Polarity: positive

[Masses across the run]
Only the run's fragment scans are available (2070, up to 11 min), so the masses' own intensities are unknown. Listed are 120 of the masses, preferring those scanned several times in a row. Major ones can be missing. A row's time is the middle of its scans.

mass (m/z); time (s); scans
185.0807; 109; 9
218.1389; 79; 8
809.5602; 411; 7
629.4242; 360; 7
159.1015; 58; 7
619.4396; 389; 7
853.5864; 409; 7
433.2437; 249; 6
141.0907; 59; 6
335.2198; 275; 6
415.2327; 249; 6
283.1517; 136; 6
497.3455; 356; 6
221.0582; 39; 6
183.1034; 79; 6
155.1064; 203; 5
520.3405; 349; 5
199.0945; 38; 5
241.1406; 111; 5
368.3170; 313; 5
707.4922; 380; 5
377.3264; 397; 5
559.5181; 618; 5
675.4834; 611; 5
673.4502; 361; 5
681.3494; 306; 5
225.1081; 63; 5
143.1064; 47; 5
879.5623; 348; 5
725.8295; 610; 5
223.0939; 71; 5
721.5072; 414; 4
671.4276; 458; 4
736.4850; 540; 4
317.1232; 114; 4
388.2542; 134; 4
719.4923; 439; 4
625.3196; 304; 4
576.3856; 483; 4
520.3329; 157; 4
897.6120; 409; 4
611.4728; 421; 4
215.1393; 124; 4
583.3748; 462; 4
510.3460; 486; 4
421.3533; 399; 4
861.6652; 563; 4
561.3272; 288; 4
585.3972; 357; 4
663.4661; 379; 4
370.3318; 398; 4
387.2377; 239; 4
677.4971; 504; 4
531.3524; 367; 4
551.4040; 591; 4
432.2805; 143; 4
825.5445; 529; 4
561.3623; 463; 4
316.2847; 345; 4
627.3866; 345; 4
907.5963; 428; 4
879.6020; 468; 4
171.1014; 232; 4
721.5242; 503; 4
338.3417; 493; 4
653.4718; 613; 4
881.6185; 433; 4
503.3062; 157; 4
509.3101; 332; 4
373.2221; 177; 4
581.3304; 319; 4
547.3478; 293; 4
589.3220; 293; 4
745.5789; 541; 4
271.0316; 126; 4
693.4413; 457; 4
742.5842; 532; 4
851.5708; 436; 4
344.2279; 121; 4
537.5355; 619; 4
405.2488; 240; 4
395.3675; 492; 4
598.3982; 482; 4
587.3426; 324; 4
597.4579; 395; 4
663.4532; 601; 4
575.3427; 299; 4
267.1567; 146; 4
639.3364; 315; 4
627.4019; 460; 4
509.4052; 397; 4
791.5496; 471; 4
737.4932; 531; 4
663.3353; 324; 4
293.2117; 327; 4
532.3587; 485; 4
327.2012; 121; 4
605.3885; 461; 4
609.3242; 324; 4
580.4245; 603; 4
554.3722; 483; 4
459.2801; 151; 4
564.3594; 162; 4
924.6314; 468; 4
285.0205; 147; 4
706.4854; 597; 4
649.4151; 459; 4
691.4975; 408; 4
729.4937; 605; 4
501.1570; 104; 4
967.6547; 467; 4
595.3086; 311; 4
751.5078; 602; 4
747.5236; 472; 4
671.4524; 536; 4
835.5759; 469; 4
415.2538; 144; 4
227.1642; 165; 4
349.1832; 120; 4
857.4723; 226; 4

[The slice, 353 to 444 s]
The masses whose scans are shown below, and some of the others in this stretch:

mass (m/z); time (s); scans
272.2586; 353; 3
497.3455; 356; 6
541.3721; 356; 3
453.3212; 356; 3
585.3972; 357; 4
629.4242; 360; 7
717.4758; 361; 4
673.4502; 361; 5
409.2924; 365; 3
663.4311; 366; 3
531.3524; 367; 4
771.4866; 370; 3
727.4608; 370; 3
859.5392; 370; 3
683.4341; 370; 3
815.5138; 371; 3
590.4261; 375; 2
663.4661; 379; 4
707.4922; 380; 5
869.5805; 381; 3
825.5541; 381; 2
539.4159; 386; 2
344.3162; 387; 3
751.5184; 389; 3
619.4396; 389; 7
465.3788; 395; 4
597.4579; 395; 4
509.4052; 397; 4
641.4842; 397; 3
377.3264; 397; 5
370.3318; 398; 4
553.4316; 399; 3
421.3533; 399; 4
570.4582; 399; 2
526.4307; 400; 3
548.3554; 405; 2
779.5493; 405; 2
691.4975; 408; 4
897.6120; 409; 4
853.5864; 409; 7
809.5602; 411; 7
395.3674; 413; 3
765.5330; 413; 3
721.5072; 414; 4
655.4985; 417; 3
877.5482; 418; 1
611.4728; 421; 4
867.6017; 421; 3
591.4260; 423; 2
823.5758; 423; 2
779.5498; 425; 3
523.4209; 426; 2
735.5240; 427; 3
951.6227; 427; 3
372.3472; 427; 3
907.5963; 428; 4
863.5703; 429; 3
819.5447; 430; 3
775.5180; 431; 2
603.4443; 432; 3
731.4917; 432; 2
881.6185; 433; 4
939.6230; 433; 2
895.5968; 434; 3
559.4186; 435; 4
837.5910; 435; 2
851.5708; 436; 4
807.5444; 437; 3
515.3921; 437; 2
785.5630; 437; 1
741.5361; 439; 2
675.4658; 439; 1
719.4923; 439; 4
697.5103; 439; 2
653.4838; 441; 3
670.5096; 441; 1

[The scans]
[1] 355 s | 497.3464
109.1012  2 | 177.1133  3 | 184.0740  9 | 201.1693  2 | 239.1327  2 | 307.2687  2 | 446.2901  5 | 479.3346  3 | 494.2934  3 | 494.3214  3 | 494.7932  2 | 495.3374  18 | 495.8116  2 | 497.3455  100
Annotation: Precursor loses H2O to 479.3346. By mass alone: 109.1012 C8H13+.

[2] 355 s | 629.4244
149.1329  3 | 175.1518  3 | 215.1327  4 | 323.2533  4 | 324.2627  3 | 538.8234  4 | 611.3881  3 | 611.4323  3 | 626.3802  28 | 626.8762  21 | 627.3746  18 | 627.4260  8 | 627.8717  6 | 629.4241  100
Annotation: By mass alone: 149.1329 C11H17+.

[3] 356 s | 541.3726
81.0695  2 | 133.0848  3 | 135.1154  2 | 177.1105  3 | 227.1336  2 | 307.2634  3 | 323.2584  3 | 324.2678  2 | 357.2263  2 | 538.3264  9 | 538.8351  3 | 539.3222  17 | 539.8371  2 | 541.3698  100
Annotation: By mass alone: 81.0695 C6H9+.

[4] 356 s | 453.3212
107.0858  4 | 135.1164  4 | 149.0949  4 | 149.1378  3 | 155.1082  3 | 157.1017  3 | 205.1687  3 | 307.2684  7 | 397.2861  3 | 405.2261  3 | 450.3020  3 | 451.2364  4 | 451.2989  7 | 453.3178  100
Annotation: By mass alone: 135.1164 C10H15+, 107.0858 C8H11+.

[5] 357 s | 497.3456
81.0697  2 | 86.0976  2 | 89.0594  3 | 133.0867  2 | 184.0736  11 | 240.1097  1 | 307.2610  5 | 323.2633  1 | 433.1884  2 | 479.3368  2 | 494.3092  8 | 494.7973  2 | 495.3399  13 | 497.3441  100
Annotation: By mass alone: 89.0594 C4H9O2+, 81.0697 C6H9+.

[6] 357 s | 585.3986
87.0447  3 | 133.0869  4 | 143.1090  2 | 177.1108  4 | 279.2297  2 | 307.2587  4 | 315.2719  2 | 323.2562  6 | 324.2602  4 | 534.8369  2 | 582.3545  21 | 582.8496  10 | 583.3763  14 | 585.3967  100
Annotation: By mass alone: 87.0447 C4H7O2+.

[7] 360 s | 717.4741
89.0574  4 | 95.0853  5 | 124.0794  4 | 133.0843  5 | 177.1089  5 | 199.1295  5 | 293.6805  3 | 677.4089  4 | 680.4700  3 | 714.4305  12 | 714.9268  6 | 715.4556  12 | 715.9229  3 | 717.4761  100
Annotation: Best ion formula, uncertain: C36H70NaO12+. This spectrum alone may not be enough to confirm it.

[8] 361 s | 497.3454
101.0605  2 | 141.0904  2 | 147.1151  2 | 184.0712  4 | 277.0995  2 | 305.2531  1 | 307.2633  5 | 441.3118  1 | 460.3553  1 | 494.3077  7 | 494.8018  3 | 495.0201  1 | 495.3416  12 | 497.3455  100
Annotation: Unassigned.

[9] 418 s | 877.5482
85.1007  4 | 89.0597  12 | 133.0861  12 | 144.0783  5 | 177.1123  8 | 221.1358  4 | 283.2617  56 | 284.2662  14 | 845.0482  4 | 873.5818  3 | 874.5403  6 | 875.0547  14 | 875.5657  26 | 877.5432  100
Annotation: By mass alone: 133.0861 C6H13O3+, 89.0597 C4H9O2+, 85.1007 C6H13+.

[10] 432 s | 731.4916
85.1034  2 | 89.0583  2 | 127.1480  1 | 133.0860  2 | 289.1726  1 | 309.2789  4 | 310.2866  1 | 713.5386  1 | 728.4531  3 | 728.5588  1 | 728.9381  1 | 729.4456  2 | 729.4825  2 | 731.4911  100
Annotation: By mass alone: 133.0860 C6H13O3+, 127.1480 C9H19+.

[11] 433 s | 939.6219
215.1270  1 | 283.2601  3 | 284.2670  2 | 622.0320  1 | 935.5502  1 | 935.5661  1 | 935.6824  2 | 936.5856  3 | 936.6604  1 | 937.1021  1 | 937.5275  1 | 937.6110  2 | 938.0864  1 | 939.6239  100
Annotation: Best ion formula, uncertain: C46H92NaO17+. A better scan would help confirm this.

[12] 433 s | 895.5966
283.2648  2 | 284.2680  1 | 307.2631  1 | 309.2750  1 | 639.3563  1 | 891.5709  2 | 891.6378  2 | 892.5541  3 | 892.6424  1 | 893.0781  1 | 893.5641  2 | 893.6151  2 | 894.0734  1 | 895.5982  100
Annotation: Best ion formula, uncertain: C44H88NaO16+. Another ion of the same compound would help confirm this.

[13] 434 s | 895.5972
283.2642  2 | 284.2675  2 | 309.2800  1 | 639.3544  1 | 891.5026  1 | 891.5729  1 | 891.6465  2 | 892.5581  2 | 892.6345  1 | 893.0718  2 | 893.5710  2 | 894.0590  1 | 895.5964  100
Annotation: Best ion formula, uncertain: C44H88NaO16+. Another ion of the same compound would help confirm this.

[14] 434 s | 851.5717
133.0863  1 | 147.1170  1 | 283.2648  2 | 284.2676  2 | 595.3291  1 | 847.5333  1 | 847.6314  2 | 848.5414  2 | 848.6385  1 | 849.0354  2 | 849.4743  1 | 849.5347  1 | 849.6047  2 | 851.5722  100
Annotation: Best ion formula, uncertain: C42H84NaO15+. Another ion of the same compound would help confirm this.

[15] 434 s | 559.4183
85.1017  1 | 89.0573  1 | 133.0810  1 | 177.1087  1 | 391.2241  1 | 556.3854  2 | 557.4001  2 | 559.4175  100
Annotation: Best ion formula, uncertain: C29H60NaO8+. A better scan would help confirm this.

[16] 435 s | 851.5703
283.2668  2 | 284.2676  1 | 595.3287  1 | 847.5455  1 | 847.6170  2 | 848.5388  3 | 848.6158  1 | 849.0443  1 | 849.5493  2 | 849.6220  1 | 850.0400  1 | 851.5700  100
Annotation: Best ion formula, uncertain: C42H84NaO15+. Another ion of the same compound would help confirm this.

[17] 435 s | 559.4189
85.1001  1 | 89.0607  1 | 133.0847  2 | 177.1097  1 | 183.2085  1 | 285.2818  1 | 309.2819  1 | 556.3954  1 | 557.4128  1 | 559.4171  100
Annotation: Best ion formula, uncertain: C29H60NaO8+. A better scan would help confirm this.

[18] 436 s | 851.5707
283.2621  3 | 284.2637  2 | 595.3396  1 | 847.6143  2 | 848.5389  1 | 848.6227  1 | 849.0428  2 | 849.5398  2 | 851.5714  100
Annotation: Best ion formula, uncertain: C42H84NaO15+. Another ion of the same compound would help confirm this.

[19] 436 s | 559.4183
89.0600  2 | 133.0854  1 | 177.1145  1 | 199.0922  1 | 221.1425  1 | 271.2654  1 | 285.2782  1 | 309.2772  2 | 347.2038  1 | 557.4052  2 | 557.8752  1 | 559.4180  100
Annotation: Ion C29H60NaO8+, likely [M+Na]+ of C29H60O8; structure open. A better scan would help confirm this. Confidence 0.71.
Chance of each structure for C29H60O8 [M+Na]+:
8% CCCCCCCCCCCCCCCOCCOCCOCCOCCOCCOCCOCCO
6% CCCCCCCCCCCCOCCOCCOCCOCCOCCCCCOCCOCCO
86% other
Assigned peaks:
559.4180 = C29H60NaO8+ (precursor)
347.2038 = C15H32NaO7+
309.2772 = C18H38NaO2+
285.2782 = C18H37O2+

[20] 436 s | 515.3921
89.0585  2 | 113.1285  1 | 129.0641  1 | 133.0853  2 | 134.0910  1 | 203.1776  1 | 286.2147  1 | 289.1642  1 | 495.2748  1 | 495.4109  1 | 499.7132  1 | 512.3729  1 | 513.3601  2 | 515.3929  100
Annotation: Best ion formula, uncertain: C27H56NaO7+. A better scan would help confirm this.

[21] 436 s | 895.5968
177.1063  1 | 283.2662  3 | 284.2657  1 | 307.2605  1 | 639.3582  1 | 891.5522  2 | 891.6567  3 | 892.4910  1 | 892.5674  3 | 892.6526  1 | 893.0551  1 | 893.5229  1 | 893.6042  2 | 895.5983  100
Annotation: Best ion formula, uncertain: C44H88NaO16+. Another ion of the same compound would help confirm this.

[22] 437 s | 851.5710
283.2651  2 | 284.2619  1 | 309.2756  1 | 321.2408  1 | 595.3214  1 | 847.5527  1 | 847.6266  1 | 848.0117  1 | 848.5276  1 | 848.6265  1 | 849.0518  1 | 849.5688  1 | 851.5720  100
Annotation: Best ion formula, uncertain: C42H84NaO15+. Another ion of the same compound would help confirm this.

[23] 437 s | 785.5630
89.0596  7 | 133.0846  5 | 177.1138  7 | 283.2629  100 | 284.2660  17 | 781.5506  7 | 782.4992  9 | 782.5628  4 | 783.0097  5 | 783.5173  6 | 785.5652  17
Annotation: Best ion formula, uncertain: C40H81O14+. Another ion of the same compound would help confirm this. Confidence 0.79.
Assigned peaks:
785.5652 = C40H81O14+ (precursor)
283.2629 = C18H35O2+
89.0596 = C4H9O2+

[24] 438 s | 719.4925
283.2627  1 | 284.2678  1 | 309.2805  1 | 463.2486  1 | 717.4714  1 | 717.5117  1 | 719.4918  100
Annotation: Best ion formula, uncertain: C36H72NaO12+. A better scan would help confirm this.

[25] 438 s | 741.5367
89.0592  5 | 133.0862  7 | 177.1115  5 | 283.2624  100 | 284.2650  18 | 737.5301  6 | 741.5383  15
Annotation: [M+H]+ of C38H76O13; a weak lead is CCCCCCCCCCCCCCCC(=O)OCCOCCOCCOCCOCCOCCOCCOCCOCCOCCOCCO or something close to it. Confidence 0.67.
Assigned peaks:
741.5383 = C38H77O13+ (precursor)
283.2624 = C18H35O2+
177.1115 = C8H17O4+
133.0862 = C6H13O3+
89.0592 = C4H9O2+

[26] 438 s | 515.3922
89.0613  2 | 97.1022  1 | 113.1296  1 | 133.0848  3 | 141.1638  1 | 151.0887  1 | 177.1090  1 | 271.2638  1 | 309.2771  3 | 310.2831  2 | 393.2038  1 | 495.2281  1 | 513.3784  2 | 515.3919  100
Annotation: Best ion formula, uncertain: C27H56NaO7+. A better scan would help confirm this.

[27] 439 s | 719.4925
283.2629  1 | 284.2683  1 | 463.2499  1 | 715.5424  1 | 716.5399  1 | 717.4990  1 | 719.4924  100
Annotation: [M+Na]+ of C36H72O12; a weak lead is CCCCCCCCCCCCCCCC(=O)OCCOCCOCCOCCOCCOCCOCCOCCOCCOCCO or something close to it.

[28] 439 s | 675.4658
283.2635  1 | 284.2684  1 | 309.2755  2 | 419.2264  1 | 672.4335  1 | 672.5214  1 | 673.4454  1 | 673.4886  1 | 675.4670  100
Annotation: Best ion formula, uncertain: C34H68NaO11+. A better scan would help confirm this.

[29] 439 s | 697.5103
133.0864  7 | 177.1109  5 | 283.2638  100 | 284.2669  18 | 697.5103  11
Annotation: Appears at about the same time as scan 27, and together they fit one molecule, C36H72O12, as [M+Na]+ there and [M+H]+ here. So this ion is probably C36H73O12+.
Assigned peaks:
697.5103 = C36H73O12+ (precursor)
283.2638 = C18H35O2+
177.1109 = C8H17O4+
133.0864 = C6H13O3+

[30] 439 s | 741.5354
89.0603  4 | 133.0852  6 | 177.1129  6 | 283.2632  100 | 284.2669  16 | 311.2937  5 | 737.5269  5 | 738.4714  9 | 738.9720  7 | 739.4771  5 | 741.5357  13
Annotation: [M+H]+ of C38H76O13; a weak lead is CCCCCCCCCCCCCCCC(=O)OCCOCCOCCOCCOCCOCCOCCOCCOCCOCCOCCO or something close to it. Confidence 0.67.
Assigned peaks:
741.5357 = C38H77O13+ (precursor)
311.2937 = C20H39O2+
283.2632 = C18H35O2+
133.0852 = C6H13O3+
89.0603 = C4H9O2+

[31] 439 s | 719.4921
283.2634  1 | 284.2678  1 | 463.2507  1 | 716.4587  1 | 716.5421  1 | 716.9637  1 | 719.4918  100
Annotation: Best ion formula, uncertain: C36H72NaO12+. A better scan would help confirm this.

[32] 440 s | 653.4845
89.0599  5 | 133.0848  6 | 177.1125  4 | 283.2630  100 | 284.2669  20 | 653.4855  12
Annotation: Best ion formula, uncertain: C34H69O11+. A better scan would help confirm this. Confidence 0.80.
Assigned peaks:
653.4855 = C34H69O11+ (precursor)
283.2630 = C18H35O2+
177.1125 = C8H17O4+
133.0848 = C6H13O3+
89.0599 = C4H9O2+

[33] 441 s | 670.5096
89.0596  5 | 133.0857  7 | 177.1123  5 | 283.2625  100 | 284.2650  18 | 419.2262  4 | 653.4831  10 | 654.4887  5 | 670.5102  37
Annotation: [M+NH4]+ of C34H68O11; a weak lead is CCCCCCCCCCCCCCCC(=O)OCCOCCOCCOCCOCCOCCOCCOCCOCCO or something close to it. Confidence 0.70. Likely class: Fatty Acyls.
Assigned peaks:
670.5102 = C34H72NO11+ (precursor)
653.4831 = C34H69O11+ loss of NH3
283.2625 = C18H35O2+
177.1123 = C8H17O4+
133.0857 = C6H13O3+
89.0596 = C4H9O2+

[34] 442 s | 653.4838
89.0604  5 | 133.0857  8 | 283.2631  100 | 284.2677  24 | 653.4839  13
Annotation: Appears at about the same time as scan 33, and together they fit one molecule, C34H68O11, as [M+NH4]+ there and [M+H]+ here. [M+H]+ of C34H68O11; a weak lead is CCCCCCCCCCCCCCCC(=O)OCCOCCOCCOCCOCCOCCOCCOCCOCCO or something close to it. Confidence 0.64.
Assigned peaks:
653.4839 = C34H69O11+ (precursor)
283.2631 = C18H35O2+
133.0857 = C6H13O3+
89.0604 = C4H9O2+

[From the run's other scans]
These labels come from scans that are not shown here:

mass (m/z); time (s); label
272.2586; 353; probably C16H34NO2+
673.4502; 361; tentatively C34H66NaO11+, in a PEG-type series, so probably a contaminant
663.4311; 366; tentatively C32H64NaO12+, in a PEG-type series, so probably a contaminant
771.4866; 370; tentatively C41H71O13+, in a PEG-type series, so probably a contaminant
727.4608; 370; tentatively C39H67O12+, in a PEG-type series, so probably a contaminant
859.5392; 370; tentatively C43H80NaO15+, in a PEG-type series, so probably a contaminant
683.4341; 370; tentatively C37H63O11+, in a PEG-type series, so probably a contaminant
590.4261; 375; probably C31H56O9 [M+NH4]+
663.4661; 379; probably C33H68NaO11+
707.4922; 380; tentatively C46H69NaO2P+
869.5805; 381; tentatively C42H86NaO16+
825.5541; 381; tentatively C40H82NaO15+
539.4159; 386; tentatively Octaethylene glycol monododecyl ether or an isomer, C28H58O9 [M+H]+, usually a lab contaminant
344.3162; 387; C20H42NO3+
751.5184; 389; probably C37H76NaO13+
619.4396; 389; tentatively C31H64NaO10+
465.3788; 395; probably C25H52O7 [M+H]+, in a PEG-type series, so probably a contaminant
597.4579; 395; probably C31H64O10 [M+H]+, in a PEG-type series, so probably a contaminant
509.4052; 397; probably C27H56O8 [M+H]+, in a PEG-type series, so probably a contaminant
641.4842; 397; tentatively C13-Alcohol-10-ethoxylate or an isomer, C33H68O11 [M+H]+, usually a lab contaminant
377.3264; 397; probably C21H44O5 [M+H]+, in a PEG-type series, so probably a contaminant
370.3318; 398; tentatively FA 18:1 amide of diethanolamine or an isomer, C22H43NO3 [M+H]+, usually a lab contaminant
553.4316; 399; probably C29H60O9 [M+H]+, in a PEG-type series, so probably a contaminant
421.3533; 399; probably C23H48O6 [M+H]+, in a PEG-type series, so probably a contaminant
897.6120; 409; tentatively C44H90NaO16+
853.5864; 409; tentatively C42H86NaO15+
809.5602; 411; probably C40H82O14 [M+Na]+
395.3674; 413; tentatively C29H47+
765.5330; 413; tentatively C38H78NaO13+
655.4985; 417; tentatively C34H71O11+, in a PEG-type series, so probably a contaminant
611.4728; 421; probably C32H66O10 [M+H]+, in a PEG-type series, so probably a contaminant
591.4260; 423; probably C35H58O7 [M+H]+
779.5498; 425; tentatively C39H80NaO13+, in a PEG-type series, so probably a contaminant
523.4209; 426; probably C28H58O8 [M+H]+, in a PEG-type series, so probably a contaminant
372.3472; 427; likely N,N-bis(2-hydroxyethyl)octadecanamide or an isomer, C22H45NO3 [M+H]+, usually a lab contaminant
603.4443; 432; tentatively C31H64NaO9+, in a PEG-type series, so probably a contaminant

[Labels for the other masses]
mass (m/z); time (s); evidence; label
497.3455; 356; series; likely a PEG-type polymer or detergent, in a series with steps of C2H4O
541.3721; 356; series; likely a PEG-type polymer or detergent, in a series with steps of C2H4O
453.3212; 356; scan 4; unassigned
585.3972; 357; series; likely a PEG-type polymer or detergent, in a series with steps of C2H4O
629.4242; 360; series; likely a PEG-type polymer or detergent, in a series with steps of C2H4O
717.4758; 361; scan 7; tentatively C36H70NaO12+, in a PEG-type series, so probably a contaminant
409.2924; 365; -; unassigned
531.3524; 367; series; likely a PEG-type polymer or detergent, in a series with steps of C2H4O
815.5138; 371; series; likely a PEG-type polymer or detergent, in a series with steps of C2H4O
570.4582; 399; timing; probably [M+NH4]+ of the molecule that gives 553.4316 (C29H60O9), in a PEG-type series, so probably a contaminant
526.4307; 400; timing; probably [M+NH4]+ of the molecule that gives 509.4052 (C27H56O8), in a PEG-type series, so probably a contaminant
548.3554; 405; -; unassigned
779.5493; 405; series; likely a PEG-type polymer or detergent, in a series with steps of C2H4O
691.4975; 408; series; likely a PEG-type polymer or detergent, in a series with steps of C2H4O
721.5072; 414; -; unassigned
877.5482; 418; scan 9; unassigned
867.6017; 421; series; likely a PEG-type polymer or detergent, in a series with steps of C2H4O
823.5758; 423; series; likely a PEG-type polymer or detergent, in a series with steps of C2H4O
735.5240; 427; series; likely a PEG-type polymer or detergent, in a series with steps of C2H4O
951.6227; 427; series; likely a PEG-type polymer or detergent, in a series with steps of C2H4O
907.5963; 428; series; likely a PEG-type polymer or detergent, in a series with steps of C2H4O
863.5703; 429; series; likely a PEG-type polymer or detergent, in a series with steps of C2H4O
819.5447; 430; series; likely a PEG-type polymer or detergent, in a series with steps of C2H4O
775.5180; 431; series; likely a PEG-type polymer or detergent, in a series with steps of C2H4O
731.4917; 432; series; likely a PEG-type polymer or detergent, in a series with steps of C2H4O
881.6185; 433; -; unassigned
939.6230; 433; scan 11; tentatively C46H92NaO17+
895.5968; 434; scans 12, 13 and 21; tentatively C44H88NaO16+
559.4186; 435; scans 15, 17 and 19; probably C29H60O8 [M+Na]+, in a PEG-type series, so probably a contaminant
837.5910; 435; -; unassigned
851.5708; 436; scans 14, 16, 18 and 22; tentatively C42H84NaO15+
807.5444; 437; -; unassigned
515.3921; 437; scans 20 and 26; tentatively C27H56NaO7+, in a PEG-type series, so probably a contaminant
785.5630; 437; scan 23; tentatively C40H81O14+
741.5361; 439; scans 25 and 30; tentatively CCCCCCCCCCCCCCCC(=O)OCCOCCOCCOCCOCCOCCOCCOCCOCCOCCOCCO or an isomer, C38H76O13 [M+H]+, usually a lab contaminant
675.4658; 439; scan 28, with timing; probably [M+Na]+ of the molecule that gives 653.4838 (C34H68O11), usually a lab contaminant
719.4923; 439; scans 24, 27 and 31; tentatively CCCCCCCCCCCCCCCC(=O)OCCOCCOCCOCCOCCOCCOCCOCCOCCOCCO or an isomer, C36H72O12 [M+Na]+, usually a lab contaminant
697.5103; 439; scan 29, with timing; probably [M+H]+ of the molecule that gives 719.4923 (C36H72O12), usually a lab contaminant
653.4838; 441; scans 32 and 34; tentatively CCCCCCCCCCCCCCCC(=O)OCCOCCOCCOCCOCCOCCOCCOCCOCCO or an isomer, C34H68O11 [M+H]+, usually a lab contaminant
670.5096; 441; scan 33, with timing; probably [M+NH4]+ of the molecule that gives 653.4838 (C34H68O11), usually a lab contaminant

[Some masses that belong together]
- At 397 s, 2 masses probably come from one molecule, C27H56O8, in a PEG-type series, so probably a contaminant: 509.4052 [M+H]+ and 526.4307 [M+NH4]+.
- At 399 s, 2 masses probably come from one molecule, C29H60O9, in a PEG-type series, so probably a contaminant: 553.4316 [M+H]+ and 570.4582 [M+NH4]+.
- At 439 s, 2 masses probably come from one molecule, tentatively CCCCCCCCCCCCCCCC(=O)OCCOCCOCCOCCOCCOCCOCCOCCOCCOCCO or an isomer (C36H72O12), usually a lab contaminant: 719.4923 [M+Na]+ and 697.5103 [M+H]+.
- At 441 s, 3 masses probably come from one molecule, tentatively CCCCCCCCCCCCCCCC(=O)OCCOCCOCCOCCOCCOCCOCCOCCOCCO or an isomer (C34H68O11), usually a lab contaminant: 653.4838 [M+H]+, 675.4658 [M+Na]+ and 670.5096 [M+NH4]+.